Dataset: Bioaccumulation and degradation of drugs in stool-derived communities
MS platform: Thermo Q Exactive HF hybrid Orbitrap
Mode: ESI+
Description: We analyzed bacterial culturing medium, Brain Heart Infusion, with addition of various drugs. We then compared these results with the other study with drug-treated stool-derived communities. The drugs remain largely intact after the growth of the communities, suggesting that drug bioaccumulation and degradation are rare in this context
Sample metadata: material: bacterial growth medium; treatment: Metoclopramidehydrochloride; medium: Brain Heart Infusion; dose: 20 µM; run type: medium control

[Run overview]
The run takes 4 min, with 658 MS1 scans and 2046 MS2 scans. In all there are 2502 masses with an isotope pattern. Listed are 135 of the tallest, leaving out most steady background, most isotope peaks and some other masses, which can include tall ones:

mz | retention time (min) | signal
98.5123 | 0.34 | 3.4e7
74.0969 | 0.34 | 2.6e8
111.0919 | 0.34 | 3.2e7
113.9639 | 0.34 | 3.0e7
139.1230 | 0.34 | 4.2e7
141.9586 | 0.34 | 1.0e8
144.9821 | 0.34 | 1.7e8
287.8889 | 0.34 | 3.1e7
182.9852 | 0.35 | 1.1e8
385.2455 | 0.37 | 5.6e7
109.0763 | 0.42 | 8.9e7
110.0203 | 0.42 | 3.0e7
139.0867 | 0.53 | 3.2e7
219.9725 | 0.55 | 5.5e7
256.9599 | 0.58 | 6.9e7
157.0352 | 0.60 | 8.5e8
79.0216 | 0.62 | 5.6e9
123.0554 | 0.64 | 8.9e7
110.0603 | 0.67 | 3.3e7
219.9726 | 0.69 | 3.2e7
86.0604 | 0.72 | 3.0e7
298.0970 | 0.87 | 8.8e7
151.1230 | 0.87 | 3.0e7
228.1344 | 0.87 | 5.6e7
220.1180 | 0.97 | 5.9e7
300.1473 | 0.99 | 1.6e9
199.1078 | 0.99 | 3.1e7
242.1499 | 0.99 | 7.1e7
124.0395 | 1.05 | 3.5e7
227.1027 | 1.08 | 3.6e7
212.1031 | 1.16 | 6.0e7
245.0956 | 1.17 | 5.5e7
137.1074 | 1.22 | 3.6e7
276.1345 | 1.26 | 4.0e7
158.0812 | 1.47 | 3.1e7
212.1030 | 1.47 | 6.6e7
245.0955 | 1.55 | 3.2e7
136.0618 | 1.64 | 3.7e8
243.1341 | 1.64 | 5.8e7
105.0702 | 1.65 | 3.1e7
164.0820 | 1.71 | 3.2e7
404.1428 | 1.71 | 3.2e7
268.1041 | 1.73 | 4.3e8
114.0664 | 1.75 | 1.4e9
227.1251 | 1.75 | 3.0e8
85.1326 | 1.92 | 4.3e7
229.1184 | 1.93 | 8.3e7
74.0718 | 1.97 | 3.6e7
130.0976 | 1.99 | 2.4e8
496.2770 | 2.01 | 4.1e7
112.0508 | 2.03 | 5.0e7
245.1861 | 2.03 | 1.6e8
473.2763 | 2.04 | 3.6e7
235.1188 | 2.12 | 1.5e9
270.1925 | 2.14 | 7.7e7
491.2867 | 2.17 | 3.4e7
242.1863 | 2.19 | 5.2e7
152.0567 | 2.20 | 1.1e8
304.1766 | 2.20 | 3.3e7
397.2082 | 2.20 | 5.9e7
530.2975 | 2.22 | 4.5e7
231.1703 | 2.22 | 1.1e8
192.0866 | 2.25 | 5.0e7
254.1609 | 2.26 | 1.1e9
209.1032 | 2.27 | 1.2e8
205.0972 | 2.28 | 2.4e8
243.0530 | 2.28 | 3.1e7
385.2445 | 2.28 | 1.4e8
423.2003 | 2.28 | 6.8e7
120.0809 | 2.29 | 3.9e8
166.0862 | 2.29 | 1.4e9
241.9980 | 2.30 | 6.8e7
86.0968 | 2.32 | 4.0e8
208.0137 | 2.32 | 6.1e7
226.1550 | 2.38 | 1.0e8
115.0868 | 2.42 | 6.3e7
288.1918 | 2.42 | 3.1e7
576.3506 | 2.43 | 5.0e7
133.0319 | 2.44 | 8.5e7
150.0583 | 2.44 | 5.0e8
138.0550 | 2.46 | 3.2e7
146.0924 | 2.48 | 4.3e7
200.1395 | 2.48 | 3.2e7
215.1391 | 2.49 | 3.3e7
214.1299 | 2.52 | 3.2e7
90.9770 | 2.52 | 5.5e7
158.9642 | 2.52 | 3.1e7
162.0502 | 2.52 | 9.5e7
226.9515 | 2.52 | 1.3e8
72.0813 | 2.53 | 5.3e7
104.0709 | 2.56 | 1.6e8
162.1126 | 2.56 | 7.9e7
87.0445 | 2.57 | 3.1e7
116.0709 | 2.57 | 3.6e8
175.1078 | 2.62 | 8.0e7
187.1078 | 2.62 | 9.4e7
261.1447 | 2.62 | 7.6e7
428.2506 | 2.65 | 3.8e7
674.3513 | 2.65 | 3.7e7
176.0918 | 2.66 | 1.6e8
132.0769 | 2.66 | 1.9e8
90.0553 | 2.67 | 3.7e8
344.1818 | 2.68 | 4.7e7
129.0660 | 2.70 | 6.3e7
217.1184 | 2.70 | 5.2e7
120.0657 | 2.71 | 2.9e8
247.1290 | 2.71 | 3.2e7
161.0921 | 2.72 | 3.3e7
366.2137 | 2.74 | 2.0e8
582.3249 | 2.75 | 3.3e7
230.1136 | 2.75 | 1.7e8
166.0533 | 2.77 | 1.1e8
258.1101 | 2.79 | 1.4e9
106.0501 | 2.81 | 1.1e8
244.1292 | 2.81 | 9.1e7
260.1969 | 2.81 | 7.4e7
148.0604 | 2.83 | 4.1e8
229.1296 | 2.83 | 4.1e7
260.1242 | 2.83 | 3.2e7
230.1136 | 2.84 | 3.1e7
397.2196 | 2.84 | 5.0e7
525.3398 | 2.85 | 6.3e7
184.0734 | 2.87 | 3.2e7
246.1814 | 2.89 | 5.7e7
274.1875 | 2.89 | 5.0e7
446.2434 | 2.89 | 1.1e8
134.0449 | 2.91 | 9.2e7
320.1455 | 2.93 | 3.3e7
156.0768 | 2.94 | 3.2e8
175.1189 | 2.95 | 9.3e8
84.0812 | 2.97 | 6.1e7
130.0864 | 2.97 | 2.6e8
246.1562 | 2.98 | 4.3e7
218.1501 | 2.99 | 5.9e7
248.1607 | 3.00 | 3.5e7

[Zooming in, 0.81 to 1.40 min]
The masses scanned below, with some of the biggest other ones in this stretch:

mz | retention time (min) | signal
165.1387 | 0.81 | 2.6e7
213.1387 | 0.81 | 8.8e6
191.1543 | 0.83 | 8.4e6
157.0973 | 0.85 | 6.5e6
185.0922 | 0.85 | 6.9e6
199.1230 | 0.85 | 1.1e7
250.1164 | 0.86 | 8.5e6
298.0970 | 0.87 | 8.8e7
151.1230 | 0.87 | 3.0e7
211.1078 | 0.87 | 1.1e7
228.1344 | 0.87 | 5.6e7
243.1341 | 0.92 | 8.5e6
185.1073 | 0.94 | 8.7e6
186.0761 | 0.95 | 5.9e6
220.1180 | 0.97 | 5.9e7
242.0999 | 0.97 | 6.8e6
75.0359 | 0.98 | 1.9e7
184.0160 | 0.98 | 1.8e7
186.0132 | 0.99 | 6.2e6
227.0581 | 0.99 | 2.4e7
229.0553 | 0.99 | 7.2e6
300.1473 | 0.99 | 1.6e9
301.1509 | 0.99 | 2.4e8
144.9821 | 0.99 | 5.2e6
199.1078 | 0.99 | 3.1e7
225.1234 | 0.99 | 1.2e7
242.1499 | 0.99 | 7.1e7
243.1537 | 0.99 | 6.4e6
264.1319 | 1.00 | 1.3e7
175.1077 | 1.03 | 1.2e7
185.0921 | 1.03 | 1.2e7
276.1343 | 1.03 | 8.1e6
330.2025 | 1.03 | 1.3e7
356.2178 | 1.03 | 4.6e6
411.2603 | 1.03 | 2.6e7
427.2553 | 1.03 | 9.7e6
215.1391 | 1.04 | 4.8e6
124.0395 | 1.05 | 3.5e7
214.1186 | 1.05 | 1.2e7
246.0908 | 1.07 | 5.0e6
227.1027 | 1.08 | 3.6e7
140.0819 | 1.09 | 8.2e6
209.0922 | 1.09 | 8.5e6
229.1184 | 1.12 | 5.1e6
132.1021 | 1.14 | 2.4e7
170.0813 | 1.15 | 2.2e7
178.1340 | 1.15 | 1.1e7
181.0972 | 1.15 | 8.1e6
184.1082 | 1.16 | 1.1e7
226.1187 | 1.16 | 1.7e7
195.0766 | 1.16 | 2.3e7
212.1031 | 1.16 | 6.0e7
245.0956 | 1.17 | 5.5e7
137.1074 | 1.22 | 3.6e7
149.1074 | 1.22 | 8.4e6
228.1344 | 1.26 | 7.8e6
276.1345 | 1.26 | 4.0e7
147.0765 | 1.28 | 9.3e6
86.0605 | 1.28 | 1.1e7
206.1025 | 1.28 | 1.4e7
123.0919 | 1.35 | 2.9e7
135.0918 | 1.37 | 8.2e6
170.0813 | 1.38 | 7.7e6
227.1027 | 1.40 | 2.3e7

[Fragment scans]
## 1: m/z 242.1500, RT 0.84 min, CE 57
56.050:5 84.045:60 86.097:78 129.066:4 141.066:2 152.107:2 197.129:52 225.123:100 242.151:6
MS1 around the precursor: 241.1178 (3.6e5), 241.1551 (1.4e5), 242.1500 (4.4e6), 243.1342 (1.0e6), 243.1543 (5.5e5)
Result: Tentatively CC(C)CC1NC(=O)C(CCC(N)=O)NC1=O or a related isomer (C11H19N3O3, [M+H]+). Estimated probability 0.63. Class: Carboxylic acids and derivatives.
Assigned peaks:
- m/z 56.050 C3H6N+
- m/z 84.045 C4H6NO+
- m/z 86.097 C5H12N+
- m/z 197.129 C10H17N2O2+ (CH3NO lost)
- m/z 225.123 C11H17N2O3+ (NH3 lost)
- m/z 242.151 precursor

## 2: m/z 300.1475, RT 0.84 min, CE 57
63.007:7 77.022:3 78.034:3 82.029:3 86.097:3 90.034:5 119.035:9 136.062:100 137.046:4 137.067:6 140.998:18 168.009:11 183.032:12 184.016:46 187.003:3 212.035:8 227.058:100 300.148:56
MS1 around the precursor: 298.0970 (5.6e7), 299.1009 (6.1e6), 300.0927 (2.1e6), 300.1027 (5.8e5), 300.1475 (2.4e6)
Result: Best structure, with high confidence: Metoclopramide, CCN(CC)CCNC(=O)c1cc(Cl)c(N)cc1OC (C14H22ClN3O2, [M+H]+). Estimated probability 0.97. Class: Benzene and substituted derivatives. The spectrum may be mixed.
Candidates for C14H22ClN3O2 [M+H]+, with the chance of each:
- Metoclopramide, CCN(CC)CCNC(=O)c1cc(Cl)c(N)cc1OC 0.97
- not listed 0.03
Assigned peaks:
- m/z 90.034 C6H4N+
- m/z 140.998 C6H4ClNO+•
- m/z 168.009 C7H5ClN2O+•
- m/z 183.032 C8H8ClN2O+
- m/z 184.016 C8H7ClNO2+ from *C(=O)c1cc(Cl)c(N)cc1OC
- m/z 227.058 C10H12ClN2O2+ from *CCNC(=O)c1cc(Cl)c(N)cc1OC
- m/z 300.148 precursor

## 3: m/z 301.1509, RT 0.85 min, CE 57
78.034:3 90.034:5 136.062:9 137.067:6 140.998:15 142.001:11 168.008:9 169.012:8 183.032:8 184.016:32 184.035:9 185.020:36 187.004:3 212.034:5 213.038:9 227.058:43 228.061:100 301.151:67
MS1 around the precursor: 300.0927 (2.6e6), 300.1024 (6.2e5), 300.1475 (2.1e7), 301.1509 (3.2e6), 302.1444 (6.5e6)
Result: Ion formula C14H23ClN3O2+; adduct and structure open. What was isolated is the M+1 isotope of that ion.

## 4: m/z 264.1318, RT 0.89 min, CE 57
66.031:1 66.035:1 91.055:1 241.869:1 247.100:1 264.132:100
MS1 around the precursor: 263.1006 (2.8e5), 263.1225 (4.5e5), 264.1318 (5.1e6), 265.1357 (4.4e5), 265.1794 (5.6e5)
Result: Elutes with scan 1, and the two masses fit one molecule, C11H19N3O3, as [M+H]+ there and [M+Na]+ here. Tentatively CC(C)CC1NC(=O)C(CCC(N)=O)NC1=O or a related isomer (C11H19N3O3, [M+Na]+). Estimated probability 0.59. Class: Carboxylic acids and derivatives. Another ion of the same compound would help confirm this.
Assigned peaks:
- m/z 66.031 C2H5NNa+
- m/z 66.035 C4H4N+
- m/z 91.055 C7H7+
- m/z 264.132 precursor

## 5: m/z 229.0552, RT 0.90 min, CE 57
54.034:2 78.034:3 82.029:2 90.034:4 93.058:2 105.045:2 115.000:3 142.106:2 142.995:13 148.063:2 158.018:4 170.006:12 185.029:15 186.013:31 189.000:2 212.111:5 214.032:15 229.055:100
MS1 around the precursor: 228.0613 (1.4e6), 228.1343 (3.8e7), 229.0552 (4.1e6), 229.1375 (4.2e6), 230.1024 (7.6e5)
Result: By mass alone: 90.034 C6H4N+. Formula: undetermined. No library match. The spectrum may be mixed.

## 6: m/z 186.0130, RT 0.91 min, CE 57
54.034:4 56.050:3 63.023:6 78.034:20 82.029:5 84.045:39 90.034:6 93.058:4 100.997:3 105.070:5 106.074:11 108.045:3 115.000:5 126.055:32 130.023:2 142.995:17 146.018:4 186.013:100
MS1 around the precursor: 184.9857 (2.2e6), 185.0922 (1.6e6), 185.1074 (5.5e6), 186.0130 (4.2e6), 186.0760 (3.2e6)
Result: [M+H-H2O]+ of C8H8ClNO3; best candidate, uncertain: 4-Amino-5-chloro-2-methoxybenzoic acid, COc1cc(N)c(Cl)cc1C(=O)O. What was isolated is the M+2 isotope of that ion. Estimated probability 0.61. The spectrum may be mixed.

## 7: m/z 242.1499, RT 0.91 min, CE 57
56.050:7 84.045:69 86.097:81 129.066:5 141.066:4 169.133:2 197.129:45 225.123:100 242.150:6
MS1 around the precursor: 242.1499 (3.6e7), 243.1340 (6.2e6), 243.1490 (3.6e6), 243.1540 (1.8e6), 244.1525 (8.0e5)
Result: Tentatively CC(C)CC1NC(=O)C(CCC(N)=O)NC1=O or a related isomer (C11H19N3O3, [M+H]+). Estimated probability 0.64. Class: Carboxylic acids and derivatives.
Assigned peaks:
- m/z 56.050 C3H6N+
- m/z 84.045 C4H6NO+
- m/z 86.097 C5H12N+
- m/z 129.066 C5H9N2O2+
- m/z 197.129 C10H17N2O2+ (CH3NO lost)
- m/z 225.123 C11H17N2O3+ (NH3 lost)
- m/z 242.150 precursor

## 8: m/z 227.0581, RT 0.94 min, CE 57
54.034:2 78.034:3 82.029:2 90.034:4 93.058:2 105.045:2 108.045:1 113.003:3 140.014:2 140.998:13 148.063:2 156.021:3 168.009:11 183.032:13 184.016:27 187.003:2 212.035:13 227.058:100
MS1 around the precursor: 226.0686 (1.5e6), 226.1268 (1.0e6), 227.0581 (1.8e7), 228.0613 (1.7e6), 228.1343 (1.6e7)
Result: Ion formula probably C10H12ClN2O2+. Estimated probability 0.53.
Assigned peaks:
- m/z 54.034 C3H4N+
- m/z 78.034 C5H4N+
- m/z 82.029 C4H4NO+
- m/z 90.034 C6H4N+
- m/z 105.045 C6H5N2+
- m/z 108.045 C6H6NO+
- m/z 113.003 C5H4ClN+•
- m/z 140.998 C6H4ClNO+•
- m/z 156.021 C7H7ClNO+ (C3H5NO lost)
- m/z 168.009 C7H5ClN2O+•
- m/z 183.032 C8H8ClN2O+ (C2H4O lost)
- m/z 184.016 C8H7ClNO2+ (C2H5N lost)
- m/z 212.035 C9H9ClN2O2+•
- m/z 227.058 precursor

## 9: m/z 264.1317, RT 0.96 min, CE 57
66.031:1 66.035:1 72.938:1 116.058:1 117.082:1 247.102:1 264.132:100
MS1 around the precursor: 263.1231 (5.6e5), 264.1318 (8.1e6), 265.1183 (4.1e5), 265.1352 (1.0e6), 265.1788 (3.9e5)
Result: Elutes with scan 1, and together they fit one molecule, C11H19N3O3, as [M+H]+ there and [M+Na]+ here. Tentatively CC(C)CC1NC(=O)C(CCC(N)=O)NC1=O or a related isomer (C11H19N3O3, [M+Na]+). Estimated probability 0.59. Class: Carboxylic acids and derivatives. Another ion of the same compound would help confirm this.
Assigned peaks:
- m/z 66.031 C2H5NNa+
- m/z 66.035 C4H4N+
- m/z 264.132 precursor

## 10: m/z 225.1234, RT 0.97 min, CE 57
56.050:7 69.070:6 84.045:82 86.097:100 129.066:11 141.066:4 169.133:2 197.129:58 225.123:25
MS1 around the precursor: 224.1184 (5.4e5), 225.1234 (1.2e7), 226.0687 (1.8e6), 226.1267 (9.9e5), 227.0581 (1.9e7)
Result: Appears at about the same time as scan 1, and the two masses fit one molecule, C11H19N3O3, as [M+H]+ there and [M+H-NH3]+ here. So this ion is probably C11H17N2O3+.
Assigned peaks:
- m/z 56.050 C3H6N+
- m/z 69.070 C5H9+
- m/z 84.045 C4H6NO+
- m/z 86.097 C5H12N+
- m/z 129.066 C5H9N2O2+ (C6H8O lost)
- m/z 197.129 C10H17N2O2+ (CO lost)
- m/z 225.123 precursor

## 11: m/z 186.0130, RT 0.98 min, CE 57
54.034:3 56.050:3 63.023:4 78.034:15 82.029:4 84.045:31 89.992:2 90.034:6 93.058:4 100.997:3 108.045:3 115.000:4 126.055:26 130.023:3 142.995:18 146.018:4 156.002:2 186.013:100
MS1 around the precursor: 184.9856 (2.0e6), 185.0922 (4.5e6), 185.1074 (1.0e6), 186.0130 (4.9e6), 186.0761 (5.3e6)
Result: Ion C8H7ClNO2+, likely [M+H-H2O]+ of C8H8ClNO3; structure open. What was isolated is the M+2 isotope of that ion. Estimated probability 0.72. The spectrum may be mixed.

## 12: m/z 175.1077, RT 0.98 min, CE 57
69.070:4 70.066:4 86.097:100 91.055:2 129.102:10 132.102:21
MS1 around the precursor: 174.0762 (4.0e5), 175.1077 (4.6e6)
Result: Tentatively 2-(carbamoylamino)-3-methylpentanoic acid, CCC(C)C(NC(N)=O)C(=O)O or a related isomer (C7H14N2O3, [M+H]+). Estimated probability 0.51. Class: Carboxylic acids and derivatives.
Candidates for C7H14N2O3 [M+H]+, with the chance of each:
- 2-(carbamoylamino)-3-methylpentanoic acid, CCC(C)C(NC(N)=O)C(=O)O 0.40
- CC(C)CC(NC(N)=O)C(=O)O 0.04
- not listed 0.56
Assigned peaks:
- m/z 69.070 C5H9+
- m/z 70.066 C4H8N+
- m/z 86.097 C5H12N+ (C2H3NO3 lost)
- m/z 129.102 C6H13N2O+ (CH2O2 lost)
- m/z 132.102 C6H14NO2+ (HNCO lost)

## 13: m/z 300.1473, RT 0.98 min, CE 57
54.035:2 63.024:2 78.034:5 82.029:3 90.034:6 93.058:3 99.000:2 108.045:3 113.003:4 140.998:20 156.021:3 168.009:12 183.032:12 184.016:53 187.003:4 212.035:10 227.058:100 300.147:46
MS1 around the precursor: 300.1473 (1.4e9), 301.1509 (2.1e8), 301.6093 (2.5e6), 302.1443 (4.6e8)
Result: Metoclopramide, C14H22ClN3O2, [M+H]+, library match (level 2). SMILES CCN(CC)CCNC(=O)c1cc(Cl)c(N)cc1OC. Class: Benzene and substituted derivatives.
Assigned peaks:
- m/z 90.034 C6H4N+
- m/z 140.998 C6H4ClNO+•
- m/z 156.021 C7H7ClNO+ from *c1cc(Cl)c(N)cc1OC
- m/z 168.009 C7H5ClN2O+•
- m/z 183.032 C8H8ClN2O+
- m/z 184.016 C8H7ClNO2+ from *C(=O)c1cc(Cl)c(N)cc1OC
- m/z 212.035 C9H9ClN2O2+•
- m/z 227.058 C10H12ClN2O2+ from *CCNC(=O)c1cc(Cl)c(N)cc1OC
- m/z 300.147 precursor

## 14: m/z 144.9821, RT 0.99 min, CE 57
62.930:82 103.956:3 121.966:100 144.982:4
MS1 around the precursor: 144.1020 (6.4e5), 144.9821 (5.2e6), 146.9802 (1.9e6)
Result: Reads as inorganic or metal-containing ion. Estimated probability 0.80.

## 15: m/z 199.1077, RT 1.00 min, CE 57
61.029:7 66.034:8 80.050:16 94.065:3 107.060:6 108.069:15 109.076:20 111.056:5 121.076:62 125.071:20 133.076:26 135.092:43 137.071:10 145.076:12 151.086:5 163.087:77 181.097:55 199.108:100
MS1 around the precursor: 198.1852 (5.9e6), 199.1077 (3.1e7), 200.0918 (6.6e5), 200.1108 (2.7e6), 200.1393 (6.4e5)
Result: Ion C9H15N2O3+, likely [M+H]+ of C9H14N2O3; structure open. Estimated probability 1.00. Class: Diazines.
Candidates for C9H14N2O3 [M+H]+, with the chance of each:
- 4-(6-methylpyrazin-2-yl)butane-1,2,3-triol, Cc1cncc(CC(O)C(O)CO)n1 0.16
- 2-Methyl-3-(2',3',4'-trihydroxybutyl)pyrazine, Cc1nccnc1CC(O)C(O)CO 0.13
- not listed 0.71
Assigned peaks:
- m/z 61.029 C2H5O2+
- m/z 66.034 C4H4N+
- m/z 80.050 C5H6N+
- m/z 94.065 C6H8N+
- m/z 107.060 C6H7N2+ (C3H8O3 lost)
- m/z 108.069 C6H8N2+•
- m/z 109.076 C6H9N2+ (C3H6O3 lost)
- m/z 111.056 C5H7N2O+ (C4H8O2 lost)
- m/z 121.076 C7H9N2+ (C2H6O3 lost)
- m/z 125.071 C6H9N2O+ (C3H6O2 lost)
- m/z 133.076 C8H9N2+
- m/z 135.092 C8H11N2+ (CH2O2 + H2O lost)
- m/z 137.071 C7H9N2O+ (C2H6O2 lost)
- m/z 145.076 C9H9N2+ (3 H2O lost)
- m/z 151.086 C8H11N2O+ (CH4O2 lost)
- m/z 163.087 C9H11N2O+ (2 H2O lost)
- m/z 181.097 C9H13N2O2+ (H2O lost)
- m/z 199.108 precursor

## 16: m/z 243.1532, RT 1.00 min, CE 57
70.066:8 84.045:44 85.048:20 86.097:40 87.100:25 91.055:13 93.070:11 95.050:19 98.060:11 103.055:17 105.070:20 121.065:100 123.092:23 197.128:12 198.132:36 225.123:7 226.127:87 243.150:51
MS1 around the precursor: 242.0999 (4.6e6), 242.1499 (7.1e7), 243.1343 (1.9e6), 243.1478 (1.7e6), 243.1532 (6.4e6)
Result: Tentatively CC(C)CC1NC(=O)C(CCC(N)=O)NC1=O or a related isomer (C11H19N3O3, [M+H]+). Estimated probability 0.57. Class: Carboxylic acids and derivatives. What was isolated is the M+1 isotope of that ion.

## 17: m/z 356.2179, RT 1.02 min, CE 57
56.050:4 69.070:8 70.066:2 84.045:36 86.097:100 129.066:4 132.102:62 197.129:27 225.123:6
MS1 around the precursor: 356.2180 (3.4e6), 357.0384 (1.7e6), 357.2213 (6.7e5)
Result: Ion formula C17H30N3O5+; adduct and structure open. Estimated probability 1.00.
Assigned peaks:
- m/z 69.070 C5H9+
- m/z 84.045 C4H6NO+
- m/z 86.097 C5H12N+
- m/z 129.066 C5H9N2O2+
- m/z 132.102 C6H14NO2+
- m/z 197.129 C10H17N2O2+
- m/z 225.123 C11H17N2O3+

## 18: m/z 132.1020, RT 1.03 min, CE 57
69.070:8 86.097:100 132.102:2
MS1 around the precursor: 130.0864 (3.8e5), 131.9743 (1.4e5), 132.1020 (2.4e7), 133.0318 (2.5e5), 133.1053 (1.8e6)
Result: Ion formula C6H14NO2+; adduct and structure open. Estimated probability 1.00. Class: Carboxylic acids and derivatives. May be an in-source fragment.
Assigned peaks:
- m/z 69.070 C5H9+ (CH5NO2 lost)
- m/z 86.097 C5H12N+ (CH2O2 lost)
- m/z 132.102 precursor

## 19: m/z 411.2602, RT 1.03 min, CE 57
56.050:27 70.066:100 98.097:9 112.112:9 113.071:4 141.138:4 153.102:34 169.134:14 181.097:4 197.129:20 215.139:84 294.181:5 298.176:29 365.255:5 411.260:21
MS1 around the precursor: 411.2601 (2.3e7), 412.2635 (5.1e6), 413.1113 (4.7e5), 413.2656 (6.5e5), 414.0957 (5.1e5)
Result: Ion C20H35N4O5+, likely [M+H]+ of C20H34N4O5; structure open. Estimated probability 0.98. Class: Polypeptides.
Assigned peaks:
- m/z 56.050 C3H6N+
- m/z 70.066 C4H8N+
- m/z 98.097 C6H12N+
- m/z 112.112 C7H14N+
- m/z 141.138 C8H17N2+
- m/z 153.102 C8H13N2O+
- m/z 169.134 C9H17N2O+
- m/z 181.097 C9H13N2O2+
- m/z 197.129 C10H17N2O2+
- m/z 215.139 C10H19N2O3+
- m/z 294.181 C15H24N3O3+
- m/z 298.176 C14H24N3O4+
- m/z 365.255 C19H33N4O3+ (CH2O2 lost)
- m/z 411.260 precursor

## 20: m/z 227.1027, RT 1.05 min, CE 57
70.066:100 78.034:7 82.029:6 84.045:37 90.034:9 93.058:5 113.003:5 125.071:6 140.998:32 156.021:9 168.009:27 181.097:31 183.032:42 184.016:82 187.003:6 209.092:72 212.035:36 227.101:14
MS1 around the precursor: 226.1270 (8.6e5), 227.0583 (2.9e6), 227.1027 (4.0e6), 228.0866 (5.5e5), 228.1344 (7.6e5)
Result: Ion formula C10H15N2O4+; adduct and structure open. Estimated probability 0.96.
Assigned peaks:
- m/z 70.066 C4H8N+
- m/z 78.034 C5H4N+
- m/z 82.029 C4H4NO+
- m/z 84.045 C4H6NO+
- m/z 90.034 C6H4N+
- m/z 125.071 C6H9N2O+
- m/z 181.097 C9H13N2O2+ (CH2O2 lost)
- m/z 209.092 C10H13N2O3+ (H2O lost)
- m/z 227.101 precursor

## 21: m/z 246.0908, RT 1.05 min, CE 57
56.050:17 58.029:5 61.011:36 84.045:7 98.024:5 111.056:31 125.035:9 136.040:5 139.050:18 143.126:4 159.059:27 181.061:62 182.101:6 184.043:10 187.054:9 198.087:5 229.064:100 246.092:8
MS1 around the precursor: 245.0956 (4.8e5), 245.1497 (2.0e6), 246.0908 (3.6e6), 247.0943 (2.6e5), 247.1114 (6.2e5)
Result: Ion C9H16N3O3S+, likely [M+H]+ of C9H15N3O3S; structure open. Estimated probability 0.96.
Candidates for C9H15N3O3S [M+H]+, with the chance of each:
- CSCCC1NC(=O)C(CC(N)=O)NC1=O (in silico) 0.17
- not listed 0.83
Assigned peaks:
- m/z 56.050 C3H6N+
- m/z 58.029 C2H4NO+
- m/z 61.011 C2H5S+
- m/z 84.045 C4H6NO+
- m/z 98.024 C4H4NO2+
- m/z 111.056 C5H7N2O+
- m/z 125.035 C5H5N2O2+
- m/z 136.040 C7H6NO2+
- m/z 139.050 C6H7N2O2+
- m/z 159.059 C6H11N2OS+ (C3H5NO2 lost)
- m/z 181.061 C8H9N2O3+
- m/z 184.043 C8H10NO2S+ (CH6N2O lost)
- m/z 187.054 C7H11N2O2S+ (C2H5NO lost)
- m/z 229.064 C9H13N2O3S+ (NH3 lost)
- m/z 246.092 precursor

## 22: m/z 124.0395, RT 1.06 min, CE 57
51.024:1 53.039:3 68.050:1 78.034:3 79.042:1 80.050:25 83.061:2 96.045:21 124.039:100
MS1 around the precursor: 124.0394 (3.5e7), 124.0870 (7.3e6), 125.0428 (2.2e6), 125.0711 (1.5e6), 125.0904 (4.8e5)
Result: [M+H]+ of nicotinic acid (C6H5NO2); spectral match. O=C(O)c1cccnc1 Ambiguous: Isonicotinic acid (O=C(O)c1ccncc1) fits too. Compound class: Pyridines and derivatives.
Assigned peaks:
- m/z 53.039 C4H5+ (C2HNO2 lost)
- m/z 68.050 C4H6N+ (C2O2 lost)
- m/z 78.034 C5H4N+ (CH2O2 lost)
- m/z 80.050 C5H6N+ (CO2 lost)
- m/z 96.045 C5H6NO+ (CO lost)
- m/z 124.039 precursor

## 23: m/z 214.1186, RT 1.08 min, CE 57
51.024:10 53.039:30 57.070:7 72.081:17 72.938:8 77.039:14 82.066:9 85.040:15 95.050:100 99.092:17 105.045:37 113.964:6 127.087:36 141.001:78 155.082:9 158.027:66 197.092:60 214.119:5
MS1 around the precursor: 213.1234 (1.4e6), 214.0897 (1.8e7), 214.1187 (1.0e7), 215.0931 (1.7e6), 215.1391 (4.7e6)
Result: Ion C9H16N3O3+, likely [M+H]+ of C9H15N3O3; structure open. Estimated probability 0.95. Class: Carboxylic acids and derivatives.
Candidates for C9H15N3O3 [M+H]+, with the chance of each:
- 2-[(2S,5S)-3,6-dioxo-5-propan-2-ylpiperazin-2-yl]acetamide, CC(C)C1NC(=O)C(CC(N)=O)NC1=O (in silico) 0.14
- N-[1-(2,5-dioxoimidazolidin-4-yl)-2-methylpropyl]acetamide, CC(=O)NC(C(C)C)C1NC(=O)NC1=O 0.03
- not listed 0.83
Assigned peaks:
- m/z 51.024 C4H3+
- m/z 53.039 C4H5+
- m/z 57.070 C4H9+
- m/z 72.081 C4H10N+
- m/z 77.039 C6H5+
- m/z 82.066 C5H8N+
- m/z 85.040 C3H5N2O+
- m/z 95.050 C6H7O+
- m/z 99.092 C5H11N2+
- m/z 105.045 C6H5N2+
- m/z 127.087 C6H11N2O+ (C3H5NO2 lost)
- m/z 155.082 C7H11N2O2+ (C2H5NO lost)
- m/z 197.092 C9H13N2O3+ (NH3 lost)
- m/z 214.119 precursor

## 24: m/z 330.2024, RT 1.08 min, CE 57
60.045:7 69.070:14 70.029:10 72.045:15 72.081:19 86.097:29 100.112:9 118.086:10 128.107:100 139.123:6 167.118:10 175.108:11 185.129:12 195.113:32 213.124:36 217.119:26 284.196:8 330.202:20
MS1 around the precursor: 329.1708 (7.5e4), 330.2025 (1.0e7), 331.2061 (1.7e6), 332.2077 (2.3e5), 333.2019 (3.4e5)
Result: Ion C15H28N3O5+, likely [M+H]+ of C15H27N3O5; structure open. Estimated probability 0.86. Class: Carboxylic acids and derivatives.
Assigned peaks:
- m/z 60.045 C2H6NO+
- m/z 69.070 C5H9+
- m/z 70.029 C3H4NO+
- m/z 72.045 C3H6NO+
- m/z 72.081 C4H10N+
- m/z 86.097 C5H12N+
- m/z 100.112 C6H14N+
- m/z 118.086 C5H12NO2+
- m/z 128.107 C7H14NO+
- m/z 139.123 C8H15N2+
- m/z 167.118 C9H15N2O+
- m/z 175.108 C7H15N2O3+
- m/z 185.129 C9H17N2O2+
- m/z 195.113 C10H15N2O2+
- m/z 213.124 C10H17N2O3+
- m/z 217.119 C9H17N2O4+
- m/z 330.202 precursor

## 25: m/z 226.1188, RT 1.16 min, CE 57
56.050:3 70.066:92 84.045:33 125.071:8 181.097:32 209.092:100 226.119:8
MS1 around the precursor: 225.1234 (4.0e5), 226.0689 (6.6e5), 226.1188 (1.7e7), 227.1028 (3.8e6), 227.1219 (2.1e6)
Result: Ion C10H16N3O3+, likely [M+H]+ of C10H15N3O3; structure open. Estimated probability 0.87. Class: Carboxylic acids and derivatives.
Candidates for C10H15N3O3 [M+H]+, with the chance of each:
- NC(=O)CCC1NC(=O)C2CCCN2C1=O (in silico) 0.20
- NC(=O)C1CCC(=O)N2CCCC2C(=O)N1 0.04
- NC(=O)C1CCCN1C(=O)C1CCC(=O)N1 0.03
- not listed 0.73
Assigned peaks:
- m/z 70.066 C4H8N+
- m/z 84.045 C4H6NO+
- m/z 125.071 C6H9N2O+
- m/z 181.097 C9H13N2O2+ (CH3NO lost)
- m/z 209.092 C10H13N2O3+ (NH3 lost)
- m/z 226.119 precursor

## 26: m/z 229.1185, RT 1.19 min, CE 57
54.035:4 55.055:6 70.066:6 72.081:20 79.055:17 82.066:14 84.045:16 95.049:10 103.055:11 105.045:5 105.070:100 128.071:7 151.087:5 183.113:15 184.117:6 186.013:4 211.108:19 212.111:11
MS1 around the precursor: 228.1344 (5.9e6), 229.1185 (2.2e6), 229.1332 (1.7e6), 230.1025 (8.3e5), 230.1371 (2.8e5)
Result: Ion formula C10H17N2O4+; adduct and structure open. Estimated probability 0.97.
Assigned peaks:
- m/z 54.035 C3H4N+
- m/z 55.055 C4H7+
- m/z 70.066 C4H8N+
- m/z 72.081 C4H10N+
- m/z 79.055 C6H7+
- m/z 82.066 C5H8N+
- m/z 84.045 C4H6NO+
- m/z 95.049 C6H7O+
- m/z 103.055 C8H7+
- m/z 105.045 C6H5N2+
- m/z 105.070 C8H9+
- m/z 128.071 C6H10NO2+
- m/z 151.087 C8H11N2O+ (C2H6O3 lost)
- m/z 183.113 C9H15N2O2+ (CH2O2 lost)
- m/z 211.108 C10H15N2O3+ (H2O lost)

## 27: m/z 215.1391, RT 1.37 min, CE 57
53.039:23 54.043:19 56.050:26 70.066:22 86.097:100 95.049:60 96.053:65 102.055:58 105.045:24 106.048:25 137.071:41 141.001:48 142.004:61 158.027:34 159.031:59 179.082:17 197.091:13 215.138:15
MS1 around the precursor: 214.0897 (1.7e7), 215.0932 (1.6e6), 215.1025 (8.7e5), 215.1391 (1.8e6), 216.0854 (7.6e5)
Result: This mass peaks at the same time as that of scan 19, which has this ion among its fragments, so it may be a piece formed before the scan. Without that clue: Ion C10H19N2O3+, likely [M+H]+ of C10H18N2O3; structure open. Estimated probability 0.72. Class: Carboxylic acids and derivatives. The spectrum may be mixed.
Assigned peaks:
- m/z 53.039 C4H5+
- m/z 56.050 C3H6N+
- m/z 70.066 C4H8N+
- m/z 86.097 C5H12N+
- m/z 95.049 C6H7O+
- m/z 102.055 C4H8NO2+
- m/z 105.045 C6H5N2+
- m/z 137.071 C7H9N2O+
- m/z 215.138 precursor

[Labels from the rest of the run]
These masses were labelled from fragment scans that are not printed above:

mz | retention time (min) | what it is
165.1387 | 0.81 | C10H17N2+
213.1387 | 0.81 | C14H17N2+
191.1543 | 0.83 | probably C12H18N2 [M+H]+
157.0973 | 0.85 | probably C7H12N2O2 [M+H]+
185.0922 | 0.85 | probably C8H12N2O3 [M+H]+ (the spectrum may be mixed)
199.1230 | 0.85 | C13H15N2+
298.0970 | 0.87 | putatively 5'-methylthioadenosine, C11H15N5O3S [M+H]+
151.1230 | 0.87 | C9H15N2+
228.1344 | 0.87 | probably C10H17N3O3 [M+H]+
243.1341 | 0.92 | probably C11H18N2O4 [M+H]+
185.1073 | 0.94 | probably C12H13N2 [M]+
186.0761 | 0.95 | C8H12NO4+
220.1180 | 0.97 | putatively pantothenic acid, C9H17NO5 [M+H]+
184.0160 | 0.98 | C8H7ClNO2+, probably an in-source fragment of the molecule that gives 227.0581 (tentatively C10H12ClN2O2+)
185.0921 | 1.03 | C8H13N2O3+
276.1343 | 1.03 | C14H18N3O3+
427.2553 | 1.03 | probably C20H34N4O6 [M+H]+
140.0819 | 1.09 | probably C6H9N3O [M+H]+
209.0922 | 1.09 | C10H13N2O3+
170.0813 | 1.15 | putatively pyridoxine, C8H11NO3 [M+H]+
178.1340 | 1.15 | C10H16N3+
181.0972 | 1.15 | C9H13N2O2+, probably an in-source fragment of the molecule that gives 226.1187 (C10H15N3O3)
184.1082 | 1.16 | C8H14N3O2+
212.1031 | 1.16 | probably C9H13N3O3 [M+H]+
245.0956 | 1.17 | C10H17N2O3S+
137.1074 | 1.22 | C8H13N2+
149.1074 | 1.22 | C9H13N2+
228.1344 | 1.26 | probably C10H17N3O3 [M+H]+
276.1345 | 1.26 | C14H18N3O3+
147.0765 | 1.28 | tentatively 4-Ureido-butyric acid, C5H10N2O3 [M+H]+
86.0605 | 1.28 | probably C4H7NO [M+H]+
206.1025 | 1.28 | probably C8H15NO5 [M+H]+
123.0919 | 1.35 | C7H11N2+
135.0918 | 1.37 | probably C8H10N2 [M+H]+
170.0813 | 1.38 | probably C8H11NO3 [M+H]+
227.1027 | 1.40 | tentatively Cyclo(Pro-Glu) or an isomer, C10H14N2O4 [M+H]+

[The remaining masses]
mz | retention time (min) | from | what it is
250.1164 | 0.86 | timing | probably [M+Na]+ of the molecule that gives 228.1344 (C10H17N3O3)
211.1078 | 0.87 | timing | probably [M+H-NH3]+ of the molecule that gives 228.1344 (C10H17N3O3)
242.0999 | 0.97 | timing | probably [M+Na]+ of the molecule that gives 220.1180 (putatively pantothenic acid)
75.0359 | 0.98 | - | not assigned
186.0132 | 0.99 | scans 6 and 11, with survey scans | probably an isotope peak of 184.0160
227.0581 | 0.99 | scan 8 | tentatively C10H12ClN2O2+
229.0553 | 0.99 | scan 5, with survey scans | probably an isotope peak of 227.0581
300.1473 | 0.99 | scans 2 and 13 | Metoclopramide, C14H22ClN3O2 [M+H]+ (the spectrum may be mixed)
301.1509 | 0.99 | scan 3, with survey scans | probably an isotope peak of 300.1473
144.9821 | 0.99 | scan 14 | probably an inorganic or metal-containing ion
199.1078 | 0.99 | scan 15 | probably C9H14N2O3 [M+H]+
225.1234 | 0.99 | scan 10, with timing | probably [M+H-NH3]+ of the molecule that gives 242.1499 (tentatively CC(C)CC1NC(=O)C(CCC(N)=O)NC1=O or an isomer)
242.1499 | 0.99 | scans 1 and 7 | tentatively CC(C)CC1NC(=O)C(CCC(N)=O)NC1=O or an isomer, C11H19N3O3 [M+H]+
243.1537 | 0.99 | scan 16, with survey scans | probably an isotope peak of 242.1499
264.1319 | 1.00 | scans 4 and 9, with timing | probably [M+Na]+ of the molecule that gives 242.1499 (tentatively CC(C)CC1NC(=O)C(CCC(N)=O)NC1=O or an isomer)
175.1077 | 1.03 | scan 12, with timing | tentatively 2-(carbamoylamino)-3-methylpentanoic acid or an isomer, C7H14N2O3 [M+H]+, though it may just be an in-source fragment of the molecule that gives 330.2025 (C15H27N3O5)
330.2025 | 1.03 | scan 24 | probably C15H27N3O5 [M+H]+
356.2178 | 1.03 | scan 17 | C17H30N3O5+
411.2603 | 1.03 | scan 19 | probably C20H34N4O5 [M+H]+
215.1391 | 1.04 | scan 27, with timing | C10H19N2O3+, probably an in-source fragment of the molecule that gives 411.2603 (C20H34N4O5)
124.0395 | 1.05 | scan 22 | putatively nicotinic acid or an isomer, C6H5NO2 [M+H]+
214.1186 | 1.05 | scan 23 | probably C9H15N3O3 [M+H]+
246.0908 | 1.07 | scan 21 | probably C9H15N3O3S [M+H]+
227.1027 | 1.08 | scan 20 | C10H15N2O4+
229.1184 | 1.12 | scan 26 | C10H17N2O4+
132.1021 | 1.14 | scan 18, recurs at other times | C6H14NO2+ (perhaps background, or a peak's tail)
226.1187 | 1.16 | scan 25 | probably C10H15N3O3 [M+H]+
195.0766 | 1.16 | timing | probably [M+H-NH3]+ of the molecule that gives 212.1031 (C9H13N3O3)

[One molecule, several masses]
- At 0.87 min, 3 masses probably come from one molecule, C10H17N3O3: 228.1344 [M+H]+, 250.1164 [M+Na]+ and 211.1078 [M+H-NH3]+.
- At 0.97 min, 2 masses probably come from one molecule, putatively pantothenic acid (C9H17NO5): 220.1180 [M+H]+ and 242.0999 [M+Na]+.
- At 0.99 min, 3 masses probably come from one molecule, tentatively CC(C)CC1NC(=O)C(CCC(N)=O)NC1=O or an isomer (C11H19N3O3): 242.1499 [M+H]+, 264.1319 [M+Na]+ and 225.1234 [M+H-NH3]+.
- At 1.03 min, 2 masses probably come from one molecule, C20H34N4O5: 411.2603 [M+H]+ and 215.1391 fragment.
- At 1.16 min, 2 masses probably come from one molecule, C10H15N3O3: 226.1187 [M+H]+ and 181.0972 fragment.
- At 1.16 min, 2 masses probably come from one molecule, C9H13N3O3: 212.1031 [M+H]+ and 195.0766 [M+H-NH3]+.